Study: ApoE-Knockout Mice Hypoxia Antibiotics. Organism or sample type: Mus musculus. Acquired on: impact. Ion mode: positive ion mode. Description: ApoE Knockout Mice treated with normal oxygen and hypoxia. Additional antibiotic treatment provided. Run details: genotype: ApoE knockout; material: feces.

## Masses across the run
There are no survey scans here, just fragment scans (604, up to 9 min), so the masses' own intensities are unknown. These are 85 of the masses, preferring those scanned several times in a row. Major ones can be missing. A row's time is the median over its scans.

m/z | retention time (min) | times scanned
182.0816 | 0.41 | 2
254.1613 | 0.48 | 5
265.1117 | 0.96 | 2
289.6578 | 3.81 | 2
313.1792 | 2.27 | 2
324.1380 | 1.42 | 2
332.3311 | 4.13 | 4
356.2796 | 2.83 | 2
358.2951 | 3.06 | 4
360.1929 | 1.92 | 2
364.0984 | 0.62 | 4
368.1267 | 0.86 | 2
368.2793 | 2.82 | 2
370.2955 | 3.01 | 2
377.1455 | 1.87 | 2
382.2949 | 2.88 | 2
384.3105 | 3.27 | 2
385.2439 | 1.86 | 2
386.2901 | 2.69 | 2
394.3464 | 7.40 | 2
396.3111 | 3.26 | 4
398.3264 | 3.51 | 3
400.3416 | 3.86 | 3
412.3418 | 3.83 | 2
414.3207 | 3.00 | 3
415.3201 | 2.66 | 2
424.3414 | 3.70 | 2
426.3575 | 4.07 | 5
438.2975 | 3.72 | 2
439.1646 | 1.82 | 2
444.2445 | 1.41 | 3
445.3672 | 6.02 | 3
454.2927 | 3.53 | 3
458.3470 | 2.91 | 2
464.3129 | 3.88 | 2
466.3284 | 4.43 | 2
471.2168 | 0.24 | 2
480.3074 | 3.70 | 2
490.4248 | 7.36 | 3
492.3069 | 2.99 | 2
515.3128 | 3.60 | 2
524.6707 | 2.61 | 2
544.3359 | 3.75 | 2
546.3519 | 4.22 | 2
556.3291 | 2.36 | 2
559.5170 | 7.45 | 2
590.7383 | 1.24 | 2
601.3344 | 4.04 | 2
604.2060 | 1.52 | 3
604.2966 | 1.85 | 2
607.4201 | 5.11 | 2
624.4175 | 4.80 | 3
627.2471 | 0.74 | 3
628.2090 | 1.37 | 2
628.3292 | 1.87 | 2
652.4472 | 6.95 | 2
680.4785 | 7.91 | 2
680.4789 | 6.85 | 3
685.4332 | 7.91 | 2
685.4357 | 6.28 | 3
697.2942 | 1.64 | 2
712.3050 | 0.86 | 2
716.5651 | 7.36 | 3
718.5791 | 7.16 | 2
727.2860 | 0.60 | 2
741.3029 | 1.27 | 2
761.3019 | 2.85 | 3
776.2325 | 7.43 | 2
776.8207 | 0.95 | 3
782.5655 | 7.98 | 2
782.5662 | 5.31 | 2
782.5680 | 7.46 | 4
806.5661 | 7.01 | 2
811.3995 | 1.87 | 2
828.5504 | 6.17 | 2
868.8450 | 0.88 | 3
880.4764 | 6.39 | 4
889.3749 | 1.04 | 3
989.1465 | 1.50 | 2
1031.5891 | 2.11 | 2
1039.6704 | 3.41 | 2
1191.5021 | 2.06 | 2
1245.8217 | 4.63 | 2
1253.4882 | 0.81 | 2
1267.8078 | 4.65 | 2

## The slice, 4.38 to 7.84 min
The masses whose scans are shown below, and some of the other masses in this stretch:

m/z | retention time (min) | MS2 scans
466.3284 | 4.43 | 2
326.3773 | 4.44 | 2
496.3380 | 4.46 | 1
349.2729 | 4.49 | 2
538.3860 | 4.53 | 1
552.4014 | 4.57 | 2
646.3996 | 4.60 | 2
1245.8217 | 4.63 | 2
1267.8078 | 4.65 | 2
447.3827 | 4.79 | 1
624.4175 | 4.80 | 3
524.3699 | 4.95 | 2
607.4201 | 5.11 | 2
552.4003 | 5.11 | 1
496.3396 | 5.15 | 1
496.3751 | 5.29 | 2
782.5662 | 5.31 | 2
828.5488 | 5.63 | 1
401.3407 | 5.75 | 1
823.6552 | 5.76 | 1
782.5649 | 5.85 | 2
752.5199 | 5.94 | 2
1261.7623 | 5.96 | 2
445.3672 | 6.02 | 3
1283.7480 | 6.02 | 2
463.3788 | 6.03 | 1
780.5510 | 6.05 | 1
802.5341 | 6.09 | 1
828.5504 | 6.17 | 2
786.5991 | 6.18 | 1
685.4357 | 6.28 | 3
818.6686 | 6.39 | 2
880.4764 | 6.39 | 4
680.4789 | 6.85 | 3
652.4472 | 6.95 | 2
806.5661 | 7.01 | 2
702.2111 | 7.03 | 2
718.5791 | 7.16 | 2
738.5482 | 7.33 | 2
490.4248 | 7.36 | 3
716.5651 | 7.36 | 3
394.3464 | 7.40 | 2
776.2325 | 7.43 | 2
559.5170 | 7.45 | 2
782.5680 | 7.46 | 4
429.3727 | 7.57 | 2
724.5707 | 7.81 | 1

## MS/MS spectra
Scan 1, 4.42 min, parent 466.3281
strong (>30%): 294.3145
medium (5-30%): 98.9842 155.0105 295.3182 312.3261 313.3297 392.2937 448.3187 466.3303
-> C23H49NO6P+; most likely C23H48NO6P as [M+H]+. No structure assigned. Class: Glycerophospholipids.
Possible structures for C23H48NO6P [M+H]+ (probability):
CCCCCCCCC=CCCCCCCCCNCCOP(=O)(O)OCC(O)CO (in silico) 0.09
something else 0.91
Assigned peaks:
m/z 98.9842 H4O4P+
m/z 155.0105 C3H8O5P+
m/z 294.3145 C20H40N+ loss of C3H9O6P
m/z 312.3261 C20H42NO+ loss of C3H7O5P
m/z 392.2937 C20H43NO4P+ loss of C3H6O2
m/z 448.3187 C23H47NO5P+ loss of H2O
m/z 466.3303 C23H49NO6P+ precursor

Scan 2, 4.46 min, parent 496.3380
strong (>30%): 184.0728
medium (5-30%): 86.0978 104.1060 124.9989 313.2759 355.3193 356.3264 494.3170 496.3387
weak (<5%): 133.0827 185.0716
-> Composition C24H51NO7P+; not identified further. Class: Glycerophospholipids.
Assigned peaks:
m/z 104.1060 C5H14NO+
m/z 124.9989 C2H6O4P+
m/z 184.0728 C5H15NO4P+
m/z 355.3193 C22H43O3+ loss of C2H8NO4P
m/z 496.3387 C24H51NO7P+ precursor

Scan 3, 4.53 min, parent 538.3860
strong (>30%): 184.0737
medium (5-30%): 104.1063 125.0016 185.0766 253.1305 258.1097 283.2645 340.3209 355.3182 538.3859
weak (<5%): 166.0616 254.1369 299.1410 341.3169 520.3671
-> LPC 19:0, C27H56NO7P, [M+H]+; lysophosphatidylcholine by its class-specific fragments. Branching and the place of the chain on the backbone are not determined.
Assigned peaks:
m/z 104.1063 C5H14NO+
m/z 166.0616 C5H13NO3P+
m/z 184.0737 C5H15NO4P+
m/z 254.1369 C13H20NO4+
m/z 258.1097 C8H21NO6P+
m/z 340.3209 C21H42NO2+ loss of C6H15O5P
m/z 355.3182 C22H43O3+ loss of C5H14NO4P
m/z 538.3859 C27H57NO7P+ precursor

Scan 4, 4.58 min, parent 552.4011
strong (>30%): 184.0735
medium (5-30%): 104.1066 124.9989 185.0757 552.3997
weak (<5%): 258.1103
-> LPC 20:0, C28H58NO7P, [M+H]+; lysophosphatidylcholine by its class-specific fragments. Branching and the place of the chain on the backbone are not determined.
Assigned peaks:
m/z 104.1066 C5H14NO+
m/z 124.9989 C2H6O4P+
m/z 184.0735 C5H15NO4P+
m/z 258.1103 C8H21NO6P+
m/z 552.3997 C28H59NO7P+ precursor

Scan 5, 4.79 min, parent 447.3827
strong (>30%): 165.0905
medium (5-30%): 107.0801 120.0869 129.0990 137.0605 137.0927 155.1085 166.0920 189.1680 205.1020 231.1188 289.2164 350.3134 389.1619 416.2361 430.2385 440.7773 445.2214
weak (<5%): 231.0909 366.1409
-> Composition C29H51O3+; not identified further. Class: Prenol lipids.
Possible structures for C29H50O3 [M+H]+ (probability):
Cc1c(C)c2c(c(C)c1O)CCC(C)(CCCC(C)CC(O)CC(C)CCCC(C)C)O2 0.13
13-hydroxy-alpha-tocopherol, Cc1c(C)c2c(c(C)c1O)CCC(C)(CCCC(C)CCCC(C)CCCC(C)CO)O2 0.09
Cc1c(C)c2c(c(C)c1O)CCC(C)(COCCC(C)CCCC(C)CCCC(C)C)O2 0.04
something else 0.74
Assigned peaks:
m/z 165.0905 C10H13O2+
m/z 289.2164 C19H29O2+ loss of C10H22O

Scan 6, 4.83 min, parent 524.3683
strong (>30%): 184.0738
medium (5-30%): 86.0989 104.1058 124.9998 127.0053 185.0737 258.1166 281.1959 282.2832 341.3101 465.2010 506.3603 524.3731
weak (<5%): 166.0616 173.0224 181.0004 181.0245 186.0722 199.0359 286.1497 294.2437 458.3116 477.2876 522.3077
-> Level 3: LPC 18:0 | C26H54NO7P | [M+H]+. Branching and the place of the chain on the backbone are not determined.
Assigned peaks:
m/z 104.1058 C5H14NO+
m/z 124.9998 C2H6O4P+
m/z 166.0616 C5H13NO3P+
m/z 184.0738 C5H15NO4P+
m/z 199.0359 C5H12O6P+
m/z 506.3603 C26H53NO6P+ loss of H2O
m/z 524.3731 C26H55NO7P+ precursor

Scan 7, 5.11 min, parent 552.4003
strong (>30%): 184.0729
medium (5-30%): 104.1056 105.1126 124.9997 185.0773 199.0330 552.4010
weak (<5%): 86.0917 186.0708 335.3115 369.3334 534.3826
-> Level 3: LPC 20:0 | C28H58NO7P | [M+H]+.
Assigned peaks:
m/z 124.9997 C2H6O4P+
m/z 184.0729 C5H15NO4P+
m/z 552.4010 C28H59NO7P+ precursor

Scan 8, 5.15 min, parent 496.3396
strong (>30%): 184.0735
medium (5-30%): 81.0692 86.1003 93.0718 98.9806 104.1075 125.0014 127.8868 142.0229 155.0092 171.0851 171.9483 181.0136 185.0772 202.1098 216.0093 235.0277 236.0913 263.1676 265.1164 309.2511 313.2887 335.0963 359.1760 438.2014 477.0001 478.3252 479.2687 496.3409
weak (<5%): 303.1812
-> lysophosphatidylcholine; LPC 16:0; C24H50NO7P; [M+H]+.
Assigned peaks:
m/z 81.0692 C6H9+
m/z 104.1075 C5H14NO+
m/z 155.0092 C3H8O5P+
m/z 184.0735 C5H15NO4P+
m/z 313.2887 C23H37+
m/z 496.3409 C24H51NO7P+ precursor

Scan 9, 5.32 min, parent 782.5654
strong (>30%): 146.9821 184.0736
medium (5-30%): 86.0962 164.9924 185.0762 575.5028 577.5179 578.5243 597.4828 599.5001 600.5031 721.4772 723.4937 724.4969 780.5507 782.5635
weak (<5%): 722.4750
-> Composition C42H82NNaO8P+; not identified further. Class: Glycerophospholipids.
Assigned peaks:
m/z 86.0962 C5H12N+
m/z 146.9821 C2H5NaO4P+
m/z 164.9924 C2H7NaO5P+
m/z 723.4937 C39H73NaO8P+ loss of C3H9N
m/z 782.5635 C42H82NNaO8P+ precursor

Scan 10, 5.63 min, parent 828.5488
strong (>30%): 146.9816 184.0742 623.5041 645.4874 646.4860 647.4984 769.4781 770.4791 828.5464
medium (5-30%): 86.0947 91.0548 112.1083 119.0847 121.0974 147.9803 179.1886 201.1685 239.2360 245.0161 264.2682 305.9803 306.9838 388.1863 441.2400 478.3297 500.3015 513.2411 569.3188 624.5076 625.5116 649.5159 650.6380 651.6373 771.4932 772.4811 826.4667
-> Composition C46H80NNaO8P+; not identified further. Class: Glycerophospholipids.
Assigned peaks:
m/z 91.0548 C7H7+
m/z 119.0847 C9H11+
m/z 146.9816 C2H5NaO4P+
m/z 239.2360 C16H31O+
m/z 264.2682 C18H34N+
m/z 569.3188 C28H51NaO8P+
m/z 623.5041 C41H67O4+
m/z 769.4781 C43H71NaO8P+ loss of C3H9N
m/z 771.4932 C43H73NaO8P+ loss of C3H7N
m/z 828.5464 C46H80NNaO8P+ precursor

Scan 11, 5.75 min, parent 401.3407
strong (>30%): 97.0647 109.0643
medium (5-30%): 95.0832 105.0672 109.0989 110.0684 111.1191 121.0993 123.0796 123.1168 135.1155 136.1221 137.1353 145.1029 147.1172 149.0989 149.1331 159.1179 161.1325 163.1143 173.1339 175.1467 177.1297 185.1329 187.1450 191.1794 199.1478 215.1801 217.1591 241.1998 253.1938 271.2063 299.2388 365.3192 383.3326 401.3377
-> C27H45O2+; most likely C27H44O2 as [M+H]+. No structure assigned.
Possible structures for C27H44O2 [M+H]+ (probability):
CC(C)CC(O)CC(C)C1CCC2C3CCC4=CC(=O)CCC4(C)C3CCC12C 0.23
3-oxocholest-4-en-26-ol, CC(CO)CCCC(C)C1CCC2C3CCC4=CC(=O)CCC4(C)C3CCC12C 0.08
CC(CCCC(C)(C)O)C1CCC2C3CC=C4CC(=O)CCC4(C)C3CCC12C 0.03
something else 0.66
Assigned peaks:
m/z 97.0647 C6H9O+
m/z 109.0643 C7H9O+
m/z 123.0796 C8H11O+
m/z 123.1168 C9H15+
m/z 147.1172 C11H15+
m/z 149.1331 C11H17+
m/z 161.1325 C12H17+
m/z 185.1329 C14H17+
m/z 191.1794 C14H23+
m/z 199.1478 C15H19+
m/z 215.1801 C16H23+ loss of C11H22O2
m/z 217.1591 C15H21O+ loss of C12H24O
m/z 271.2063 C19H27O+ loss of C8H18O
m/z 365.3192 C27H41+ loss of 2 H2O
m/z 401.3377 C27H45O2+ precursor

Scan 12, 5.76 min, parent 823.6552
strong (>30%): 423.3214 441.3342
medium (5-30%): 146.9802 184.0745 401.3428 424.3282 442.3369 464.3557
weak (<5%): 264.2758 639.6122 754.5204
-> Comes out with scan 11, and together they fit one molecule, C27H44O2, as [M+H]+ there and [2M+Na]+ here. That would make the ion C54H88NaO4+.
Assigned peaks:
m/z 401.3428 C27H45O2+
m/z 423.3214 C27H44NaO2+
m/z 424.3282 C27H45NaO2+•

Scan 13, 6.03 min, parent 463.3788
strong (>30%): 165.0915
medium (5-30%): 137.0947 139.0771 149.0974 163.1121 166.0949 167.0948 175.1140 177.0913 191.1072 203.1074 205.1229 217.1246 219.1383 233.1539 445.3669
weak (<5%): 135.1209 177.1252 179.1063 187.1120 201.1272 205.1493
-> C29H51O4+; most likely C29H50O4 as [M+H]+. No structure assigned.
Possible structures for C29H50O4 [M+H]+ (probability):
Cc1c(C)c2c(c(C)c1O)CCC(C)(CCCC(C)CCCC(C)(O)CCCC(C)(C)O)O2 0.22
Cc1c(C)c2c(c(C)c1O)CCC(C)(CCCC(C)CC(O)CC(C)CCCC(C)(C)O)O2 0.05
CC1=C(C)C(=O)C(CCC(C)(O)CCCC(C)CCCC(C)CCCC(C)CO)=C(C)C1=O 0.04
something else 0.69
Assigned peaks:
m/z 163.1121 C11H15O+
m/z 165.0915 C10H13O2+
m/z 177.0913 C11H13O2+
m/z 179.1063 C11H15O2+
m/z 187.1120 C13H15O+
m/z 191.1072 C12H15O2+
m/z 201.1272 C14H17O+
m/z 205.1229 C13H17O2+
m/z 219.1383 C14H19O2+
m/z 233.1539 C15H21O2+
m/z 445.3669 C29H49O3+ loss of H2O

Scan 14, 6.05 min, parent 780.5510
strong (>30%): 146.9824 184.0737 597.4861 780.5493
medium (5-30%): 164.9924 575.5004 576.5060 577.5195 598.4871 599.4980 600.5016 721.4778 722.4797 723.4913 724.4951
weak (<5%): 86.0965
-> Tentatively the lipid PC 34:2 (C42H80NO8P, [M+Na]+).
Assigned peaks:
m/z 86.0965 C5H12N+
m/z 146.9824 C2H5NaO4P+
m/z 164.9924 C2H7NaO5P+
m/z 577.5195 C37H69O4+
m/z 599.4980 C37H68NaO4+ loss of C5H12NO4P
m/z 721.4778 C39H71NaO8P+ loss of C3H9N
m/z 723.4913 C39H73NaO8P+ loss of C3H7N
m/z 780.5493 C42H80NNaO8P+ precursor

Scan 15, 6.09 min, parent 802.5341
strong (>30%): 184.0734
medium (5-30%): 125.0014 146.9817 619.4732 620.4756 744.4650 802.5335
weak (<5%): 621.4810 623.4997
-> Comes out with scan 14, and the two masses fit one molecule, C42H80NO8P, as [M+Na]+ there and [M+2Na-H]+ here. Without that clue: Composition C44H78NNaO8P+; not identified further. Class: Glycerophospholipids.
Assigned peaks:
m/z 146.9817 C2H5NaO4P+
m/z 619.4732 C41H63O4+
m/z 802.5335 C44H78NNaO8P+ precursor

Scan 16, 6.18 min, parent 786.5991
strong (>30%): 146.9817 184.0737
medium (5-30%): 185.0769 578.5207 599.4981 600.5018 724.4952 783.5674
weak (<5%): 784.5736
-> Composition C44H85NO8P+; not identified further.
Assigned peaks:
m/z 184.0737 C5H15NO4P+

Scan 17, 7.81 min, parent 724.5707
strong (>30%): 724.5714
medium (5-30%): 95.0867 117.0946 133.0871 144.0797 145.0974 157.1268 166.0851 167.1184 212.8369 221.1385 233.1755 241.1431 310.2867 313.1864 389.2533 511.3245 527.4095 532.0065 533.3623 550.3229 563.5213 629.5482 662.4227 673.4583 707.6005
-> Best ion formula, uncertain: C40H79NNaO8+. This ion alone may not settle the call.

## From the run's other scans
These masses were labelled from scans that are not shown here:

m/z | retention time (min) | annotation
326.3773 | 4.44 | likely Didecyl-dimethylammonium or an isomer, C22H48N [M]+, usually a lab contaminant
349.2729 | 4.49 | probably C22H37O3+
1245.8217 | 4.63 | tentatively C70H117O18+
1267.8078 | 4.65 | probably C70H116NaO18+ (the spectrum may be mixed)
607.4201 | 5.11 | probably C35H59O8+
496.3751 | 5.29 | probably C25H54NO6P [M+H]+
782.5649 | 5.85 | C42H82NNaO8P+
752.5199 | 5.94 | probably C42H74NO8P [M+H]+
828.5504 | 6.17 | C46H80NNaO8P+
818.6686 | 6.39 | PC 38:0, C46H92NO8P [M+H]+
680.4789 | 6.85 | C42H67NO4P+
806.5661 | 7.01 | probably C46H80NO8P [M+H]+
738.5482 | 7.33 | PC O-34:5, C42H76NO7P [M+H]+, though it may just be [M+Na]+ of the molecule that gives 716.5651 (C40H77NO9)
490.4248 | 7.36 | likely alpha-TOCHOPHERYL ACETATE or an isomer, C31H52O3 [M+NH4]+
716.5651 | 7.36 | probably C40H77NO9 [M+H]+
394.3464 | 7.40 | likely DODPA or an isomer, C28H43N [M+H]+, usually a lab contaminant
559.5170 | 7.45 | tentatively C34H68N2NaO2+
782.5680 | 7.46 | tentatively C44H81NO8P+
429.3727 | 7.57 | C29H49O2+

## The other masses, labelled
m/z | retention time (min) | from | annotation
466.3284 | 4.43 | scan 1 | probably C23H48NO6P [M+H]+
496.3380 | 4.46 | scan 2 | C24H51NO7P+
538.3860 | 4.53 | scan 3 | LPC 19:0, C27H56NO7P [M+H]+
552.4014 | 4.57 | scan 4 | LPC 20:0, C28H58NO7P [M+H]+
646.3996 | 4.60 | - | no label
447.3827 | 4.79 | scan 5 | C29H51O3+
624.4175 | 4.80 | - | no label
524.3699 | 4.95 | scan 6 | LPC 18:0, C26H54NO7P [M+H]+
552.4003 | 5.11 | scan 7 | LPC 20:0, C28H58NO7P [M+H]+
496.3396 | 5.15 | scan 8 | LPC 16:0, C24H50NO7P [M+H]+
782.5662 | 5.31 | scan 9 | C42H82NNaO8P+
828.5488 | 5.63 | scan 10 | C46H80NNaO8P+
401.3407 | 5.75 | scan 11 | probably C27H44O2 [M+H]+
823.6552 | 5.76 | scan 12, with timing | probably [2M+Na]+ of the molecule that gives 401.3407 (C27H44O2)
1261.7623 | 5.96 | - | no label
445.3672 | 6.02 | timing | probably [M+H-H2O]+ of the molecule that gives 463.3788 (C29H50O4)
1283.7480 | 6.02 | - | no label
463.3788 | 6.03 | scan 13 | probably C29H50O4 [M+H]+
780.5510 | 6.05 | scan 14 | tentatively PC 34:2, C42H80NO8P [M+Na]+
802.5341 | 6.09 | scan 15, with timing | C44H78NNaO8P+, though it may just be [M+2Na-H]+ of the molecule that gives 780.5510 (tentatively PC 34:2)
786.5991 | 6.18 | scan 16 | C44H85NO8P+
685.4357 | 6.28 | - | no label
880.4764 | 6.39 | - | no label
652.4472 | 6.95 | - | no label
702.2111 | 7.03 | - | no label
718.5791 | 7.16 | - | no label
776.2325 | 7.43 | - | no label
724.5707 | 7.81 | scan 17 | tentatively C40H79NNaO8+

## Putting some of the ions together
- At 5.75 min, 2 masses probably come from one molecule, C27H44O2: 401.3407 [M+H]+ and 823.6552 [2M+Na]+.
- At 6.03 min, 2 masses probably come from one molecule, C29H50O4: 463.3788 [M+H]+ and 445.3672 [M+H-H2O]+.